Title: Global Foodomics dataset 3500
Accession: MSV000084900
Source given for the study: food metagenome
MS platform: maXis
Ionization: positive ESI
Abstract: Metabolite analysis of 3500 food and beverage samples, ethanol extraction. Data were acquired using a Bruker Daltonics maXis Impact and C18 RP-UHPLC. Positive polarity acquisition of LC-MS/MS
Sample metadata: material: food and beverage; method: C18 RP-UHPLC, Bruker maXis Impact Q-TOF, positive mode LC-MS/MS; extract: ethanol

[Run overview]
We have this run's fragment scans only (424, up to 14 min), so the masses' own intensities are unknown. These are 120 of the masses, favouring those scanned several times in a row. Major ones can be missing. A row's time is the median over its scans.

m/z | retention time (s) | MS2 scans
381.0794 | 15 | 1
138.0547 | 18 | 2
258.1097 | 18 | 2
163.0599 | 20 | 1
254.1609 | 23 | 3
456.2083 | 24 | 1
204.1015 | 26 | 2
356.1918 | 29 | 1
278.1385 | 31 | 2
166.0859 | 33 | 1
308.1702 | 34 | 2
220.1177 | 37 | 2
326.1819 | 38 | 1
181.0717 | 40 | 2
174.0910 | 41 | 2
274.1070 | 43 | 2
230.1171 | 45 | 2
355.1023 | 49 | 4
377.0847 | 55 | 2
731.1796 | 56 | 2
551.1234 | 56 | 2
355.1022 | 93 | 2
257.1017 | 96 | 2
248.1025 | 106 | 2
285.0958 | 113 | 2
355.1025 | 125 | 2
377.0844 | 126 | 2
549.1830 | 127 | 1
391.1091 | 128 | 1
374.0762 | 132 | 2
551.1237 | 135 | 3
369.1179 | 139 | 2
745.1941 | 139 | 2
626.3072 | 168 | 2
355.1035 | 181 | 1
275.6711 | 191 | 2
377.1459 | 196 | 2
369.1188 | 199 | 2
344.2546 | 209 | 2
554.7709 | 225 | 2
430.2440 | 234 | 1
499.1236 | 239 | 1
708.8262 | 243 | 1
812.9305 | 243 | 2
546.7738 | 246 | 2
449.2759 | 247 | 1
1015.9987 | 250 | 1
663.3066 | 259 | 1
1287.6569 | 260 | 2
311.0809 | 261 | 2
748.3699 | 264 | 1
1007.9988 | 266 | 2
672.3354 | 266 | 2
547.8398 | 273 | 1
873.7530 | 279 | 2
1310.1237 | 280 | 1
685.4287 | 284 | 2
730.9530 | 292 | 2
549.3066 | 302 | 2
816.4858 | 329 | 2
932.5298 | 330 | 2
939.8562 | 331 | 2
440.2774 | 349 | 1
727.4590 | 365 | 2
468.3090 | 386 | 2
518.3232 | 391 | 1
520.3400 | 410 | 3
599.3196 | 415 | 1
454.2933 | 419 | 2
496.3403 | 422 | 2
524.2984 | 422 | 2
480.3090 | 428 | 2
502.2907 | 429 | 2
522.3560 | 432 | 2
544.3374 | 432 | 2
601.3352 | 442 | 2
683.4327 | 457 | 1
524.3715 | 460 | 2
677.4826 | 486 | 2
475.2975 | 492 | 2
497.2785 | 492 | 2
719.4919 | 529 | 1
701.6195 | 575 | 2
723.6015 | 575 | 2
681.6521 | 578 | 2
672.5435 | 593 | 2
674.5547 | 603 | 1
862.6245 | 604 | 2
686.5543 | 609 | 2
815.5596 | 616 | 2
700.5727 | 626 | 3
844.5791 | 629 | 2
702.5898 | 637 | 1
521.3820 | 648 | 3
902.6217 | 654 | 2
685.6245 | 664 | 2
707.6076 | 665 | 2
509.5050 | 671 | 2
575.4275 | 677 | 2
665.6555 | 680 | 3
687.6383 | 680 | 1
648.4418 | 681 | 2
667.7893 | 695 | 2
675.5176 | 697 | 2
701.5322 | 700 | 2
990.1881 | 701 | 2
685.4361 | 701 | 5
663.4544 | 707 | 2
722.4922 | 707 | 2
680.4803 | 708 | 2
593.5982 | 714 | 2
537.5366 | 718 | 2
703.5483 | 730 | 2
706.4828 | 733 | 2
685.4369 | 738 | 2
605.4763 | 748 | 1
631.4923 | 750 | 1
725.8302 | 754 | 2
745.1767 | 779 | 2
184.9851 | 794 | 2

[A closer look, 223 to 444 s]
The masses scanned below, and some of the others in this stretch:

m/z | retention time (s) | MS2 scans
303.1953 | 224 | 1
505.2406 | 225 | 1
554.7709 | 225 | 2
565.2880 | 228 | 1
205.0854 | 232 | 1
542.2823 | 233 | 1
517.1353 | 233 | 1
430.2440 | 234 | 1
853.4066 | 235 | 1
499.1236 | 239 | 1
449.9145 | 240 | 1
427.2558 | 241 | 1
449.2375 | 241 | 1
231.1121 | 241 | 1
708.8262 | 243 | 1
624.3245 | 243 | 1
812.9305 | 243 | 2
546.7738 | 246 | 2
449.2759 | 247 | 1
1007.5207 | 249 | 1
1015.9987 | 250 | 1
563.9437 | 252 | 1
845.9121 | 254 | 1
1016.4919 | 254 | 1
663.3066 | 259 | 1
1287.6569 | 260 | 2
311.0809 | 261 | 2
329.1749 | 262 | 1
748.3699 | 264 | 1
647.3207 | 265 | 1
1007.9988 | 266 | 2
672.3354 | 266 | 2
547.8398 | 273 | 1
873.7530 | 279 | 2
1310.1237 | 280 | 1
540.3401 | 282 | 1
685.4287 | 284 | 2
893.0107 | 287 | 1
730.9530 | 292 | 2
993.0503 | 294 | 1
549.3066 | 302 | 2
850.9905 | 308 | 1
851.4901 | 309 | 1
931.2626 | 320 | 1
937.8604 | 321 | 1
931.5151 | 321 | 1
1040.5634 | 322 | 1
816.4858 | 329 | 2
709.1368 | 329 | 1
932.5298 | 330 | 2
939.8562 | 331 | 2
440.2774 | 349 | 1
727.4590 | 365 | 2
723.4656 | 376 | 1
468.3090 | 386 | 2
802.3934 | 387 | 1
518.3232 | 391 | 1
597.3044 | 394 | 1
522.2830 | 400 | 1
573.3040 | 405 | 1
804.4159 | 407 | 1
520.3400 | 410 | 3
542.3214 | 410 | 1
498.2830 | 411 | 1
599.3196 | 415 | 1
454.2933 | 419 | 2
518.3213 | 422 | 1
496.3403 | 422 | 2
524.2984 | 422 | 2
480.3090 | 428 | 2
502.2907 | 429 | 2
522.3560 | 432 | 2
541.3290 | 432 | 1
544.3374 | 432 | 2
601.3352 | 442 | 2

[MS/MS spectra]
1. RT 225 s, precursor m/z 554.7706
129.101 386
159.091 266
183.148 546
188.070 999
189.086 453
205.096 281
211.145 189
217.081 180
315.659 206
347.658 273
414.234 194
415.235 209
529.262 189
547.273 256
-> Small ions: 159.091 C10H11N2+. Often a marker: 159.091 (tryptophan immonium); isomers are possible. No confident formula. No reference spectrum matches.

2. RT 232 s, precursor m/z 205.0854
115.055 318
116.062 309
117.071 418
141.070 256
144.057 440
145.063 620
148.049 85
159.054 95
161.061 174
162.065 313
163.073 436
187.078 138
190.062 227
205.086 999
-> Precursor loses C2H2O to 163.073, C2H4O2 to 145.063, CH2O2 + H2O to 141.070. Small ions: 162.065 C8H8N3O+, 141.070 C11H9+. No confident formula. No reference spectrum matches.

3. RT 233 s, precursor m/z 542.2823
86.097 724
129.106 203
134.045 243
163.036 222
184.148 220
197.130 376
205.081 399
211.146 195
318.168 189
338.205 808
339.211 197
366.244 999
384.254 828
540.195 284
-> The ion is C24H40N5O9+. A better scan would help confirm this.

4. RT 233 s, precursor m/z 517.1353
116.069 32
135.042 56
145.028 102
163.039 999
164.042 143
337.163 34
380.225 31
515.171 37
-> No confident formula. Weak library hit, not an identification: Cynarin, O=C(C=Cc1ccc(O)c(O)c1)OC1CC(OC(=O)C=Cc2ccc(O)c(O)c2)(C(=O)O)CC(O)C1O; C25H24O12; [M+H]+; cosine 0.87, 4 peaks.

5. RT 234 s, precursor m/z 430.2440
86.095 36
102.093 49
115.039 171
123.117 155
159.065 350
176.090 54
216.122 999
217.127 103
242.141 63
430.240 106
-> Likely COC(=O)CCC(=O)OCCN1C(C)(C)CC(OC(=O)CCC(=O)OC)CC1(C)C (C21H35NO8, [M+H]+). Class: Carboxylic acids and derivatives.
Ranked candidates for C21H35NO8 [M+H]+:
  COC(=O)CCC(=O)OCCN1C(C)(C)CC(OC(=O)CCC(=O)OC)CC1(C)C 78%
  something else 22%
Fragment ions:
  115.039 C5H7O3+
  123.117 C9H15+
  159.065 C7H11O4+
  216.122 C10H18NO4+
  430.240 precursor

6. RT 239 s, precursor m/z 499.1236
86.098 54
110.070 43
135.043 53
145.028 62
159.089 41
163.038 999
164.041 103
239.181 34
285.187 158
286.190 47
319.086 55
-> The ion is C25H23O11+. A better scan would help confirm this.
Fragment ions:
  135.043 C8H7O2+
  145.028 C9H5O2+
  163.038 C9H7O3+

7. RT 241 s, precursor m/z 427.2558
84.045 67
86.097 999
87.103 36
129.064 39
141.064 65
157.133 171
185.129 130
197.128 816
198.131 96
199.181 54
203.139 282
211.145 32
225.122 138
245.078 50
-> C20H35N4O6+; most likely C20H34N4O6 as [M+H]+. No structure assigned. Class: Polypeptides.
Ranked candidates for C20H34N4O6 [M+H]+:
  CC(C)CC(NC(=O)C(CC(C)C)NC(=O)C1CCC(=O)N1)C(=O)NC(C)C(=O)O (in silico) 7%
  CCC(C)C(NC(=O)C1CCC(=O)N1)C(=O)NC(C(=O)NC(C)C(=O)O)C(C)CC (in silico) 5%
  CCC(C)C(NC(=O)C1CCC(=O)N1)C(=O)NC(CC(C)C)C(=O)NC(C)C(=O)O (in silico) 3%
  something else 85%
Fragment ions:
  84.045 C4H6NO+
  86.097 C5H12N+
  157.133 C8H17N2O+
  185.129 C9H17N2O2+
  197.128 C10H17N2O2+
  199.181 C11H23N2O+
  203.139 C9H19N2O3+
  225.122 C11H17N2O3+

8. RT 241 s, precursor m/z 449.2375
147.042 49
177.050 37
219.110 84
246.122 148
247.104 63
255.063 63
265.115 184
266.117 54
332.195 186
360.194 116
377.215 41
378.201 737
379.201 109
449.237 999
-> Elutes with scan 7, and together they fit one molecule, C20H34N4O6, as [M+H]+ there and [M+Na]+ here. So this ion is probably C20H34N4NaO6+.
Fragment ions:
  147.042 C7H8NaO2+
  177.050 C5H9N2O5+
  219.110 C10H16N2NaO2+
  332.195 C16H27N3NaO3+
  377.215 C17H30N4NaO4+
  449.237 precursor

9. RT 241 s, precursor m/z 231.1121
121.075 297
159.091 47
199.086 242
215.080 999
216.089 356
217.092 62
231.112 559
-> Best ion formula, uncertain: C13H15N2O2+. This spectrum alone may not be enough to confirm it.

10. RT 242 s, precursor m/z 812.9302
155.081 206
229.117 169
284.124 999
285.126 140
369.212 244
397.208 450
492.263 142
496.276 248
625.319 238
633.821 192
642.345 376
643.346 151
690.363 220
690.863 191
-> Small ions: 155.081 C7H11N2O2+. No confident formula. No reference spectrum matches.

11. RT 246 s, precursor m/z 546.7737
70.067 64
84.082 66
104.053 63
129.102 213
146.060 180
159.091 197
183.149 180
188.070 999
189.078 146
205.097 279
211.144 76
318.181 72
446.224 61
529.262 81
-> Small ions: 159.091 C10H11N2+, 129.102 C6H13N2O+. Often a marker: 159.091 (tryptophan immonium); isomers are possible. No confident formula. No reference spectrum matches.

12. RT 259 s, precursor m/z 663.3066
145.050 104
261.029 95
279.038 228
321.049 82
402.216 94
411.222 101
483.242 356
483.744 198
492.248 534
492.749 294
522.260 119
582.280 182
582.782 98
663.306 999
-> Precursor loses C6H12O6 to 483.242. No confident formula. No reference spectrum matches.

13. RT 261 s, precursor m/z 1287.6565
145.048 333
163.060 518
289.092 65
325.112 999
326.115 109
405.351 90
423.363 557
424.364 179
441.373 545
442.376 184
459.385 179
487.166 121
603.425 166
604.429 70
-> Tentatively CC(CCC(OC1OC(CO)C(O)C(O)C1OC1OC(CO)C(O)C(O)C1O)C(C)(C)O)C1CCC2(C)C3CC=C4C(CCC(OC5OC(COC6OC(COC7OC(CO)C(O)C(O)C7O)C(O)C(O)C6O)C(O)C(O)C5O)C4(C)C)C3(C)C(O)CC12C or a related isomer (C60H102O29, [M+H]+). Class: Steroids and steroid derivatives.
Fragment ions:
  145.048 C6H9O4+
  163.060 C6H11O5+
  289.092 C12H17O8+
  325.112 C12H21O10+
  405.351 C30H45+
  423.363 C30H47O+
  441.373 C30H49O2+
  459.385 C30H51O3+

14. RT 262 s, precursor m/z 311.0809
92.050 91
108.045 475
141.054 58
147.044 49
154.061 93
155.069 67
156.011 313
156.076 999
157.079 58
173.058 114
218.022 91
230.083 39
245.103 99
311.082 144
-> Likely Sulfadimethoxine, COc1cc(NS(=O)(=O)c2ccc(N)cc2)nc(OC)n1 (C12H14N4O4S, [M+H]+). Class: Benzene and substituted derivatives.
Ranked candidates for C12H14N4O4S [M+H]+:
  Sulfadimethoxine, COc1cc(NS(=O)(=O)c2ccc(N)cc2)nc(OC)n1 78%
  sulphamoprine, COc1cc(OC)nc(NS(=O)(=O)c2ccc(N)cc2)n1 9%
  Sulfadoxine, COc1ncnc(NS(=O)(=O)c2ccc(N)cc2)c1OC 5%
  something else 8%
Fragment ions:
  92.050 C6H6N+
  108.045 C6H6NO+
  141.054 C7H9O3+
  147.044 C9H7O2+
  154.061 C6H8N3O2+
  156.011 C6H6NO2S+
  156.076 C6H10N3O2+
  173.058 C9H7N3O+•
  218.022 C6H8N3O4S+
  245.103 C12H13N4O2+
  311.082 precursor

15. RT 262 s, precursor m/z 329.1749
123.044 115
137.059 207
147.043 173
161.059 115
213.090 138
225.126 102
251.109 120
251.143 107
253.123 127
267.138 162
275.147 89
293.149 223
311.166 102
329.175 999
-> C20H25O4+; most likely C20H24O4 as [M+H]+. No structure assigned.
Fragment ions:
  123.044 C7H7O2+
  137.059 C8H9O2+
  147.043 C9H7O2+
  161.059 C10H9O2+
  213.090 C14H13O2+
  225.126 C16H17O+
  251.143 C18H19O+
  253.123 C17H17O2+
  267.138 C18H19O2+
  329.175 precursor

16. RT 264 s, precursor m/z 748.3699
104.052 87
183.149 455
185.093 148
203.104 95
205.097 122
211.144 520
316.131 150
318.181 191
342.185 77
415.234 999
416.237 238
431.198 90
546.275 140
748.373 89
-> Tentatively CSCCC(NC(=O)C(NC(=O)C(N)C(C)O)C(C)O)C(=O)N1CCCC1C(=O)NC(CC(C)C)C(=O)NC(Cc1c[nH]c2ccccc12)C(=O)O or a related isomer (C35H53N7O9S, [M+H]+). Class: Carboxylic acids and derivatives.
Fragment ions:
  104.052 C4H10NS+
  183.149 C10H19N2O+
  185.093 C8H13N2O3+
  203.104 C9H11N6+
  205.097 C11H13N2O2+
  211.144 C11H19N2O2+
  318.181 C17H24N3O3+
  748.373 precursor

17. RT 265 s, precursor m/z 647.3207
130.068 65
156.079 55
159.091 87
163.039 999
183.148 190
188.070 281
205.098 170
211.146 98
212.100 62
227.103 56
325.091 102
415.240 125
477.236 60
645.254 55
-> Best ion formula, uncertain: C31H47N6O7S+. A better scan would help confirm this.
Fragment ions:
  130.068 C6H12NS+
  159.091 C10H11N2+
  188.070 C11H10NO2+
  205.098 C11H13N2O2+
  325.091 C8H17N6O6S+

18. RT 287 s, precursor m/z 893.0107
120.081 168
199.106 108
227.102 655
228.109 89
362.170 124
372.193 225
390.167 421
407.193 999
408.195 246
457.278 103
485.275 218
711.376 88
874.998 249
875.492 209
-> Precursor loses H2O to 874.998. Small ions: 120.081 C8H10N+. Often a marker: 120.081 (phenylalanine immonium); isomers are possible. No confident formula. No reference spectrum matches.

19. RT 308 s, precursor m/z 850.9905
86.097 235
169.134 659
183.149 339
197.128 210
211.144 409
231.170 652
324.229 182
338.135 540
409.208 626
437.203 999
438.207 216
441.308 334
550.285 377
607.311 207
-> Small ions: 169.134 C9H17N2O+, 86.097 C5H12N+. Often a marker: 86.097 (leucine or isoleucine immonium); isomers are possible. No confident formula. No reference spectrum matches.

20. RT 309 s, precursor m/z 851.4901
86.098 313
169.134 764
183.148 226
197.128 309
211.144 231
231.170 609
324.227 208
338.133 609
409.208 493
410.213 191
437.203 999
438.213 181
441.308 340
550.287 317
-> Small ions: 169.134 C9H17N2O+. No confident formula. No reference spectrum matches.

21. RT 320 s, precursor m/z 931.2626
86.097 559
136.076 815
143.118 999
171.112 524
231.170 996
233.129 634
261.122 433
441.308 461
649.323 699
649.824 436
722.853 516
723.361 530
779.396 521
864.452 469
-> Small ions: 143.118 C7H15N2O+, 136.076 C8H10NO+, 86.097 C5H12N+. Often a marker: 136.076 (tyrosine immonium), 86.097 (leucine or isoleucine immonium); isomers are possible. No confident formula. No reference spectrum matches.

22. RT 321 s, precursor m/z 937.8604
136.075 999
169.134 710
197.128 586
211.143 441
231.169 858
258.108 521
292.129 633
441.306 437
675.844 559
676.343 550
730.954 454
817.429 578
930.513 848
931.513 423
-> Small ions: 169.134 C9H17N2O+. No confident formula. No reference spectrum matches.

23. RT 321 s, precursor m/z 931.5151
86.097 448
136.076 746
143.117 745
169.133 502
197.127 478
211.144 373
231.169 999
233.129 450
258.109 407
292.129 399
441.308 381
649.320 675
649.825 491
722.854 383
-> Small ions: 136.076 C8H10NO+, 86.097 C5H12N+. Often a marker: 136.076 (tyrosine immonium), 86.097 (leucine or isoleucine immonium); isomers are possible. No confident formula. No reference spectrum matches.

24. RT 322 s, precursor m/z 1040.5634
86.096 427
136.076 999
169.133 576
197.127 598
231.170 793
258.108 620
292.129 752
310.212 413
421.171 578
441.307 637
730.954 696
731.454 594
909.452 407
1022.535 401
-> Small ions: 136.076 C8H10NO+, 86.096 C5H12N+. Often a marker: 136.076 (tyrosine immonium), 86.096 (leucine or isoleucine immonium); isomers are possible. No confident formula. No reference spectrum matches.

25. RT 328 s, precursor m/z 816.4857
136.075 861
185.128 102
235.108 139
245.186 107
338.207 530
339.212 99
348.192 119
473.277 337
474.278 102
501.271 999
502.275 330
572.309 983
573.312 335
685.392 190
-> C41H66N7O10+; most likely C41H65N7O10 as [M+H]+. No structure assigned.
Fragment ions:
  136.075 C8H10NO+
  185.128 C9H17N2O2+
  235.108 C12H15N2O3+
  245.186 C12H25N2O3+
  473.277 C25H37N4O5+
  572.309 C29H42N5O7+

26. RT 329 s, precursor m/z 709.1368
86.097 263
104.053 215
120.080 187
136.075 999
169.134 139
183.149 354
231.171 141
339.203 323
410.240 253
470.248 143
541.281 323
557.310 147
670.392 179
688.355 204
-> Small ions: 169.134 C9H17N2O+, 136.075 C8H10NO+, 120.080 C8H10N+, 86.097 C5H12N+. Often a marker: 136.075 (tyrosine immonium), 120.080 (phenylalanine immonium), 86.097 (leucine or isoleucine immonium); isomers are possible. No confident formula. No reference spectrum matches.

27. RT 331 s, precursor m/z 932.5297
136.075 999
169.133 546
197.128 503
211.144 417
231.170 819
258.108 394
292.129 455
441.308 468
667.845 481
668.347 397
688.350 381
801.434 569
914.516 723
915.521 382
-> Precursor loses H2O to 914.516. Small ions: 169.133 C9H17N2O+. No confident formula. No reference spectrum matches.

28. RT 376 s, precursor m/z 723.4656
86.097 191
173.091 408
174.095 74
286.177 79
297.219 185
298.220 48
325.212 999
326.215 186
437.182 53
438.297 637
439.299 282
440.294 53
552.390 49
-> C36H63N6O9+; most likely C36H62N6O9 as [M+H]+. No structure assigned.
Fragment ions:
  86.097 C5H12N+
  173.091 C7H13N2O3+
  286.177 C13H24N3O4+
  297.219 C19H27N3+•
  437.182 C22H29O9+
  438.297 C23H40N3O5+
  552.390 C31H54NO7+

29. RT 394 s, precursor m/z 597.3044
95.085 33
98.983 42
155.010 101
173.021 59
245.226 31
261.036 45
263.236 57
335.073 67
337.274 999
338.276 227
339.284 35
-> A weak lead: LPI 18:2, C27H49O12P, [M+H]+.
Fragment ions:
  98.983 H4O4P+
  155.010 C3H8O5P+
  173.021 C3H10O6P+
  261.036 C6H14O9P+
  263.236 C18H31O+
  335.073 C9H20O11P+
  337.274 C21H37O3+

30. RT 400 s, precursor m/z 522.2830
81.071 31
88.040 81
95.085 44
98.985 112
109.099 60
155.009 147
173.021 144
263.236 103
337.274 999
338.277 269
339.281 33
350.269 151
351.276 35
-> Likely the lipid LPS 18:2 (C24H44NO9P, [M+H]+).
Fragment ions:
  95.085 C7H11+
  98.985 H4O4P+
  155.009 C3H8O5P+
  173.021 C3H10O6P+
  263.236 C18H31O+
  337.274 C21H37O3+
  350.269 C21H36NO3+

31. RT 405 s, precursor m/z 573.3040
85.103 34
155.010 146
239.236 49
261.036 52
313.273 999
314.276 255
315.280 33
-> Likely the lipid LPI 16:0 (C25H49O12P, [M+H]+).
Fragment ions:
  155.010 C3H8O5P+
  239.236 C16H31O+
  261.036 C6H14O9P+
  313.273 C19H37O3+

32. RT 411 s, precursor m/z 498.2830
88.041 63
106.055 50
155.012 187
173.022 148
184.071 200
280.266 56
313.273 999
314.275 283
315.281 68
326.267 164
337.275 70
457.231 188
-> Likely the lipid LPS 16:0 (C22H44NO9P, [M+H]+).
Fragment ions:
  173.022 C3H10O6P+
  313.273 C19H37O3+
  326.267 C19H36NO3+
  337.275 C21H37O3+

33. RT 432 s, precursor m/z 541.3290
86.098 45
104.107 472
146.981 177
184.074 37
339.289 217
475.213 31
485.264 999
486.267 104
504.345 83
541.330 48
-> Precursor loses C4H8 to 485.264. Small ions: 104.107 C5H14NO+. Often a marker: 104.107 (choline); isomers are possible. No confident formula. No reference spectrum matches.

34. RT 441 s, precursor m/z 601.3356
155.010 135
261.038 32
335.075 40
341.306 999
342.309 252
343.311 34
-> Likely the lipid LPI 18:0 (C27H53O12P, [M+H]+).
Fragment ions:
  155.010 C3H8O5P+
  341.306 C21H41O3+

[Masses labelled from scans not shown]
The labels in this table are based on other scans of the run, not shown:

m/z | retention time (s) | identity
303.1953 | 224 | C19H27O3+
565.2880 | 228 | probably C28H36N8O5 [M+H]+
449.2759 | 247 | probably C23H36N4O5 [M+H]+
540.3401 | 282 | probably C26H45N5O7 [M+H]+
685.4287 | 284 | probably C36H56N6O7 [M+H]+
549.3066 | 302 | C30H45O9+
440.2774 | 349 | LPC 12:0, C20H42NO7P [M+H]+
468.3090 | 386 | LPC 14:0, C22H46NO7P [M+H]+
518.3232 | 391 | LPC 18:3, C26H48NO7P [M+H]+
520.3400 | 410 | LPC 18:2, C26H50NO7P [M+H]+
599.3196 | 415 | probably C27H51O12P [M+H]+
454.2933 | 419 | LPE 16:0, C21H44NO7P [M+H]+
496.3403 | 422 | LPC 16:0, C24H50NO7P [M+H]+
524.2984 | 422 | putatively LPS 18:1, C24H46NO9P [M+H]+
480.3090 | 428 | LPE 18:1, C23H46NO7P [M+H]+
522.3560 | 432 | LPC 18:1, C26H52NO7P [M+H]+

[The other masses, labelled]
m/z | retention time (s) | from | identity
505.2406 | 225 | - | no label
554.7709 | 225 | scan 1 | no label
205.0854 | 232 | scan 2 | no label
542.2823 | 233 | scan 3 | probably C24H40N5O9+
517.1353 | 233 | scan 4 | no label
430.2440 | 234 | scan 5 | likely COC(=O)CCC(=O)OCCN1C(C)(C)CC(OC(=O)CCC(=O)OC)CC1(C)C, C21H35NO8 [M+H]+, usually a lab contaminant
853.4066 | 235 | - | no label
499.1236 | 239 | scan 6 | probably C25H23O11+
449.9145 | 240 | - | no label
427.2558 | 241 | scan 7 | probably C20H34N4O6 [M+H]+
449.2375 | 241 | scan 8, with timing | probably [M+Na]+ of the molecule that gives 427.2558 (C20H34N4O6)
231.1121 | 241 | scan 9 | tentatively C13H15N2O2+
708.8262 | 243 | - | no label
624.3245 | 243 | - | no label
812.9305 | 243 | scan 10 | no label
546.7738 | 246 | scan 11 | no label
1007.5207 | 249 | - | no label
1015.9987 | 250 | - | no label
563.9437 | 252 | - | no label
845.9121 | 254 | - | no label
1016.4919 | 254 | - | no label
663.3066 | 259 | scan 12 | no label
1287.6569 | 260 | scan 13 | tentatively CC(CCC(OC1OC(CO)C(O)C(O)C1OC1OC(CO)C(O)C(O)C1O)C(C)(C)O)C1CCC2(C)C3CC=C4C(CCC(OC5OC(COC6OC(COC7OC(CO)C(O)C(O)C7O)C(O)C(O)C6O)C(O)C(O)C5O)C4(C)C)C3(C)C(O)CC12C or an isomer, C60H102O29 [M+H]+
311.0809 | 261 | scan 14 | likely Sulfadimethoxine, C12H14N4O4S [M+H]+, often an added standard
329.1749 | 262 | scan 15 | probably C20H24O4 [M+H]+
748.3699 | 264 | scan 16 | tentatively CSCCC(NC(=O)C(NC(=O)C(N)C(C)O)C(C)O)C(=O)N1CCCC1C(=O)NC(CC(C)C)C(=O)NC(Cc1c[nH]c2ccccc12)C(=O)O or an isomer, C35H53N7O9S [M+H]+
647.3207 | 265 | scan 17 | tentatively C31H47N6O7S+
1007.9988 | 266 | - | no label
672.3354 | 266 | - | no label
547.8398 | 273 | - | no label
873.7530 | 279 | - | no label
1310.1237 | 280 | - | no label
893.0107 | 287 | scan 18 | no label
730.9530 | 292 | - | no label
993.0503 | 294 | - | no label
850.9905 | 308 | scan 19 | no label
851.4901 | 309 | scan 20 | no label
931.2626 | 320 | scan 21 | no label
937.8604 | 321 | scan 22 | no label
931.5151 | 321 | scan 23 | no label
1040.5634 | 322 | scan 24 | no label
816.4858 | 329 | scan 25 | probably C41H65N7O10 [M+H]+
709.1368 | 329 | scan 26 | no label
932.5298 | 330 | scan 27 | no label
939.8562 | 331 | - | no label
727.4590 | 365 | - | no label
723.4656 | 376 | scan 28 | probably C36H62N6O9 [M+H]+
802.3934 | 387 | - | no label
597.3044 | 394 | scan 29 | tentatively LPI 18:2, C27H49O12P [M+H]+
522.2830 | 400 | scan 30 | likely LPS 18:2, C24H44NO9P [M+H]+
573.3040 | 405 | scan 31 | likely LPI 16:0, C25H49O12P [M+H]+
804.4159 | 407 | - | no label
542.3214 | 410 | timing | probably [M+Na]+ of the molecule that gives 520.3400 (LPC 18:2)
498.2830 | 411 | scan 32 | likely LPS 16:0, C22H44NO9P [M+H]+
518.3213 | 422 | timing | probably [M+Na]+ of the molecule that gives 496.3403 (LPC 16:0)
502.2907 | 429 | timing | probably [M+Na]+ of the molecule that gives 480.3090 (LPE 18:1)
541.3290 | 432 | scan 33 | no label
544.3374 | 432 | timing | probably [M+Na]+ of the molecule that gives 522.3560 (LPC 18:1)
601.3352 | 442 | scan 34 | likely LPI 18:0, C27H53O12P [M+H]+

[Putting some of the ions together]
- At 241 s, 2 masses probably come from one molecule, C20H34N4O6: 427.2558 [M+H]+ and 449.2375 [M+Na]+.
- At 410 s, 2 masses probably come from one molecule, LPC 18:2 (C26H50NO7P): 520.3400 [M+H]+ and 542.3214 [M+Na]+.
- At 422 s, 2 masses probably come from one molecule, LPC 16:0 (C24H50NO7P): 496.3403 [M+H]+ and 518.3213 [M+Na]+.
- At 428 s, 2 masses probably come from one molecule, LPE 18:1 (C23H46NO7P): 480.3090 [M+H]+ and 502.2907 [M+Na]+.
- At 432 s, 2 masses probably come from one molecule, LPC 18:1 (C26H52NO7P): 522.3560 [M+H]+ and 544.3374 [M+Na]+.